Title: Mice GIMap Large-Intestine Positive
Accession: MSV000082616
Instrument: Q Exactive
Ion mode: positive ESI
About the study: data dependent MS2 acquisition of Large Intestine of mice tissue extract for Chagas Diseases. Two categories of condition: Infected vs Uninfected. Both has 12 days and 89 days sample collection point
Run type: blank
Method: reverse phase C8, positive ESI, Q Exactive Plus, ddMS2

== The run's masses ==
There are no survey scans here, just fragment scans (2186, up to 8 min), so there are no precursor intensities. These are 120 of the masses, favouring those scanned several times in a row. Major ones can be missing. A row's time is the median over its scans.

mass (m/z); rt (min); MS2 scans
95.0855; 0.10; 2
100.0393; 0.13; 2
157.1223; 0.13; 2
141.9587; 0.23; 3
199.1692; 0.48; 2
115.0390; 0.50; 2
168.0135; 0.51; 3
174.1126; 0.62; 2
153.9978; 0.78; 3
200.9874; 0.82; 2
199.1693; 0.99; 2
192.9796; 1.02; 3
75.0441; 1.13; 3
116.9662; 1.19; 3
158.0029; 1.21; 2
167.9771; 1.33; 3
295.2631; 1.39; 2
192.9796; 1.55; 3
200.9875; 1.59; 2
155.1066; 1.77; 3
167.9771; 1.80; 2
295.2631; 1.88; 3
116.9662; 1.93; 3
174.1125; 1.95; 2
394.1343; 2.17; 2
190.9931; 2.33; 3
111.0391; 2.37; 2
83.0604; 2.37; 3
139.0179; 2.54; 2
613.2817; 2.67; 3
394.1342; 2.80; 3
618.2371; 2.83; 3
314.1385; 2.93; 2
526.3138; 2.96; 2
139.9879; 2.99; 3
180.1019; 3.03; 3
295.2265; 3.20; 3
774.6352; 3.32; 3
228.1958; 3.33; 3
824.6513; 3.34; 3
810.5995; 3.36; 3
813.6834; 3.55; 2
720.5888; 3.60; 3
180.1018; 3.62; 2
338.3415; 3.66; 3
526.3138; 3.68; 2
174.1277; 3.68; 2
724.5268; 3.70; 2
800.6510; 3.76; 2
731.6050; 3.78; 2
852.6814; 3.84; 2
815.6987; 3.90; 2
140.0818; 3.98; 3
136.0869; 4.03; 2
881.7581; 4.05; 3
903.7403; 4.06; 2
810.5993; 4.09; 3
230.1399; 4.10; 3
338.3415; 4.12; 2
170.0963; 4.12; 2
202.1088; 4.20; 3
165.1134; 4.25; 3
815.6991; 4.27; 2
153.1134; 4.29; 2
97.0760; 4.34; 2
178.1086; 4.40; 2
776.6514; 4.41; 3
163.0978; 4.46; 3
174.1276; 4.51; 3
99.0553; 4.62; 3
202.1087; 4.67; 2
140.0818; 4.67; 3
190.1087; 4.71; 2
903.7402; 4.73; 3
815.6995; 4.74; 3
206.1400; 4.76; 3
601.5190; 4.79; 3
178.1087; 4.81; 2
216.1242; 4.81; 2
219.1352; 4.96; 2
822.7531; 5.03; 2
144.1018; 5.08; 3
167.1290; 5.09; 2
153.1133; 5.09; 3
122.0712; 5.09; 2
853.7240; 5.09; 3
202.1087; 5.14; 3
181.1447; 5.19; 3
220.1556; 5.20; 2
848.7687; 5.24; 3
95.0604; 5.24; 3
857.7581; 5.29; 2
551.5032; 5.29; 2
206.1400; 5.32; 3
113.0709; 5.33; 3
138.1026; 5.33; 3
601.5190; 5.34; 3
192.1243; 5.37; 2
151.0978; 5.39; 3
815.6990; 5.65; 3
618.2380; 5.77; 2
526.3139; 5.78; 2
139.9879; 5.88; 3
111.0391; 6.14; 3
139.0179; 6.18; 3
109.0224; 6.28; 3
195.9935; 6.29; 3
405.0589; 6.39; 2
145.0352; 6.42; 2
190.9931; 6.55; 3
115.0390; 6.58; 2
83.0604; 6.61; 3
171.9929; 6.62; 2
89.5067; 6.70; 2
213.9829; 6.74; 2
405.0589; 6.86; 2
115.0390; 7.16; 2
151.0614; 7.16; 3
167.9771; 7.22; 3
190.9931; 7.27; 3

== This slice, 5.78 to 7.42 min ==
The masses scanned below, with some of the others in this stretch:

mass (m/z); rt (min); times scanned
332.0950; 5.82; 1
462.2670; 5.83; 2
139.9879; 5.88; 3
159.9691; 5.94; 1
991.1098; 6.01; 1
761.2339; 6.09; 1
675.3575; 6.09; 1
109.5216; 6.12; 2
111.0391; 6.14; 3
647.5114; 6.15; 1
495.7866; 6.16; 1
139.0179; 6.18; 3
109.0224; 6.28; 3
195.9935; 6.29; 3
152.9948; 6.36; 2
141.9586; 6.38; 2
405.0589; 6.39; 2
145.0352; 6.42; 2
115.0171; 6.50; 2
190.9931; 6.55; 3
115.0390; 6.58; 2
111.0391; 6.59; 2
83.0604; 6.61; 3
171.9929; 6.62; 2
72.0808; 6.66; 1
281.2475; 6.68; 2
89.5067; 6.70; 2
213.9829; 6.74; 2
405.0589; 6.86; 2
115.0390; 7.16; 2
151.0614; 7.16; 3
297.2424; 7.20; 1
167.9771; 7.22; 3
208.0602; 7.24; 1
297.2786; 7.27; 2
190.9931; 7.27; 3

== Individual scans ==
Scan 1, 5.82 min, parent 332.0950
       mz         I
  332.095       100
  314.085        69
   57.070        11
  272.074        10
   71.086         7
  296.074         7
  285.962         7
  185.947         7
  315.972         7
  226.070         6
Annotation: [M+Na]+ of C11H19NO9; a weak lead is CC(=O)NC1CC(O)(C(=O)O)OC(C(O)C(O)CO)C1O or something close to it. (p = 0.51).
Peaks:
- 57.070: C4H9+
- 71.086: C5H11+
- 226.070: C8H13NNaO5+
- 272.074: C9H15NNaO7+
- 314.085: C11H17NNaO8+
- 332.095: C11H19NNaO9+ (precursor)

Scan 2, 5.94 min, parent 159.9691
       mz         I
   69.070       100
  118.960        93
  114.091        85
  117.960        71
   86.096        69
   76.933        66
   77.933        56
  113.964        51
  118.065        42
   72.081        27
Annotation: Probably not a sample metabolite as such: iron adduct ion, FeC3H6NO3+. This scan alone may not settle the call. (p = 0.95)

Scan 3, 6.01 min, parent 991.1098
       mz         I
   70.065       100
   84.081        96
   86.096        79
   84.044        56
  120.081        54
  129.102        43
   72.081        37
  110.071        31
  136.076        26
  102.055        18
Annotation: Fragments with one fitting formula: 136.076 C8H10NO+, 129.102 C6H13N2O+, 120.081 C8H10N+, 110.071 C5H8N3+, 102.055 C4H8NO2+, 86.096 C5H12N+, 84.081 C5H10N+, 84.044 C4H6NO+, 72.081 C4H10N+, 70.065 C4H8N+. Possible markers: 136.076 (tyrosine immonium), 120.081 (phenylalanine immonium), 110.071 (histidine immonium). Formula: undetermined. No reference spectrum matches.

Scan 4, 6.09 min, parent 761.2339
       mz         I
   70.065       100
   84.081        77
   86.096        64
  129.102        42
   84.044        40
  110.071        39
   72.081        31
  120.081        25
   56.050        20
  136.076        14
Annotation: Fragments with one fitting formula: 136.076 C8H10NO+, 129.102 C6H13N2O+, 120.081 C8H10N+, 110.071 C5H8N3+, 86.096 C5H12N+, 84.081 C5H10N+, 84.044 C4H6NO+, 72.081 C4H10N+, 70.065 C4H8N+, 56.050 C3H6N+. Possible markers: 120.081 (phenylalanine immonium), 110.071 (histidine immonium), 84.081 (lysine or pipecolate immonium). Formula: undetermined. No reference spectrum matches.

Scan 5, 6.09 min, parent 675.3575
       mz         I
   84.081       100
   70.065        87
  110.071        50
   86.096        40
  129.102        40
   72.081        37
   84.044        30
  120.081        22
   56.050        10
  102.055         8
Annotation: Fragments with one fitting formula: 129.102 C6H13N2O+, 120.081 C8H10N+, 110.071 C5H8N3+, 102.055 C4H8NO2+, 86.096 C5H12N+, 84.081 C5H10N+, 84.044 C4H6NO+, 72.081 C4H10N+, 70.065 C4H8N+, 56.050 C3H6N+. Possible markers: 120.081 (phenylalanine immonium), 110.071 (histidine immonium), 86.096 (leucine or isoleucine immonium). Formula: undetermined. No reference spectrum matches.

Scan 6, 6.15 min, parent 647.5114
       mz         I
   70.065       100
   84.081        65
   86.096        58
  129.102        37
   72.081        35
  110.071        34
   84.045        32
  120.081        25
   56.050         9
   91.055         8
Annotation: Fragments with one fitting formula: 129.102 C6H13N2O+, 120.081 C8H10N+, 110.071 C5H8N3+, 91.055 C7H7+, 86.096 C5H12N+, 84.081 C5H10N+, 84.045 C4H6NO+, 72.081 C4H10N+, 70.065 C4H8N+, 56.050 C3H6N+. Possible markers: 120.081 (phenylalanine immonium), 110.071 (histidine immonium), 86.096 (leucine or isoleucine immonium). Candidate ion formulas, none certain: C35H72N2O6P+ 0.26; C37H67N4O5+ 0.09. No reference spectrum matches.

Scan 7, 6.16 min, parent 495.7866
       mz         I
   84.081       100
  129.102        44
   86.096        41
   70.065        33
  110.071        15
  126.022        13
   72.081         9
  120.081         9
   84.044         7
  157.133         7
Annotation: Fragments with one fitting formula: 157.133 C8H17N2O+, 129.102 C6H13N2O+, 120.081 C8H10N+, 110.071 C5H8N3+, 86.096 C5H12N+, 84.081 C5H10N+, 84.044 C4H6NO+, 72.081 C4H10N+, 70.065 C4H8N+. Possible markers: 110.071 (histidine immonium), 86.096 (leucine or isoleucine immonium), 84.081 (lysine or pipecolate immonium). Formula: undetermined. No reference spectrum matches.

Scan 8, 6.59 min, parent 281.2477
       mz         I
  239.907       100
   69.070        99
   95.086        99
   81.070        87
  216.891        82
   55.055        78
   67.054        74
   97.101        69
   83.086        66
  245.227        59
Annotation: Ion formula C18H33O2+; adduct and structure open. (p = 1.00).
Peaks:
- 55.055: C4H7+
- 67.054: C5H7+
- 69.070: C5H9+
- 81.070: C6H9+
- 83.086: C6H11+
- 95.086: C7H11+
- 97.101: C7H13+
- 245.227: C18H29+

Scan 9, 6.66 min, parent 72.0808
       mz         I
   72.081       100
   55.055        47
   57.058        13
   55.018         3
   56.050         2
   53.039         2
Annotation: Ion formula C4H10N+; adduct and structure open. (p = 1.00).
Peaks:
- 55.055: C4H7+
- 56.050: C3H6N+
- 72.081: C4H10N+ (precursor)

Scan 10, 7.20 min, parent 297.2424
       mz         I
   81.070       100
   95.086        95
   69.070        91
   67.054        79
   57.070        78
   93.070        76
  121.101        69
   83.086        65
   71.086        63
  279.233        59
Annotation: A weak lead: FA 18:1;O2, C18H34O4, [M+H-H2O]+. (p = 0.52).
Peaks:
- 57.070: C4H9+
- 67.054: C5H7+
- 69.070: C5H9+
- 71.086: C5H11+
- 81.070: C6H9+
- 83.086: C6H11+
- 93.070: C7H9+
- 95.086: C7H11+
- 121.101: C9H13+
- 279.233: C18H31O2+

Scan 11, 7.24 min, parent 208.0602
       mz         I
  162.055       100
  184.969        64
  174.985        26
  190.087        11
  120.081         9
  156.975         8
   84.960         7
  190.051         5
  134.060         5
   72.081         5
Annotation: Likely formula C10H9NO4 ([M+H]+, ion C10H10NO4+). Much of the strong signal is not assigned to this ion.

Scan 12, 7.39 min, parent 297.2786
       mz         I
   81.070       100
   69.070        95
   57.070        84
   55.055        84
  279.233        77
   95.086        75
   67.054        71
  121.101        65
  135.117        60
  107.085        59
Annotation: A weak lead: FA 18:1 methyl ester, C19H36O2, [M+H]+. (p = 0.63).
Peaks:
- 55.055: C4H7+
- 57.070: C4H9+
- 67.054: C5H7+
- 69.070: C5H9+
- 81.070: C6H9+
- 95.086: C7H11+
- 107.085: C8H11+
- 121.101: C9H13+
- 135.117: C10H15+

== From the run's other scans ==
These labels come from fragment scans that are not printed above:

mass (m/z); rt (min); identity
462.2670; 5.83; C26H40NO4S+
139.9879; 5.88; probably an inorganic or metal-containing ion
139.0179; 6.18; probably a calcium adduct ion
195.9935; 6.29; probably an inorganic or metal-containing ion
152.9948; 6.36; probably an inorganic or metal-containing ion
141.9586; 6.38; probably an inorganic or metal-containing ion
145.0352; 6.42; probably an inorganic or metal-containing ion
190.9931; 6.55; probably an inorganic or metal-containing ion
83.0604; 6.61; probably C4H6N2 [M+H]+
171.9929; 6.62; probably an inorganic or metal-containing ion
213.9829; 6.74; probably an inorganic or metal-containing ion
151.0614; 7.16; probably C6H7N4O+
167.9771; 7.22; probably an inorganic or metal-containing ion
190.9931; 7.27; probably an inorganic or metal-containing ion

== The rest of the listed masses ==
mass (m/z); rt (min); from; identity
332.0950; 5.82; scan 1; tentatively CC(=O)NC1CC(O)(C(=O)O)OC(C(O)C(O)CO)C1O or an isomer, C11H19NO9 [M+Na]+
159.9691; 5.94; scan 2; probably an iron adduct ion
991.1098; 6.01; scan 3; not assigned
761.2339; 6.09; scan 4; not assigned
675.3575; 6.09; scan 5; not assigned
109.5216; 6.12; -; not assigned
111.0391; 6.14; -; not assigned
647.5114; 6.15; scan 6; not assigned
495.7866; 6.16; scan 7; not assigned
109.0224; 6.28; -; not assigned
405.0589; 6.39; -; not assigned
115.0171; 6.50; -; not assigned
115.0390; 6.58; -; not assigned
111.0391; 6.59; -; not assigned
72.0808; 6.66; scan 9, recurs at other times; C4H10N+ (perhaps background, or a peak's tail)
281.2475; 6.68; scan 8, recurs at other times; C18H33O2+ (perhaps background, or a peak's tail)
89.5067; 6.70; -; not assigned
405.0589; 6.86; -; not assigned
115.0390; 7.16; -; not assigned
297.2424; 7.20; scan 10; tentatively FA 18:1;O2, C18H34O4 [M+H-H2O]+
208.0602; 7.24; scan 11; probably C10H9NO4 [M+H]+ (the spectrum may be mixed)
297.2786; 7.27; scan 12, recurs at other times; tentatively FA 18:1 methyl ester, C19H36O2 [M+H]+ (perhaps background, or a peak's tail)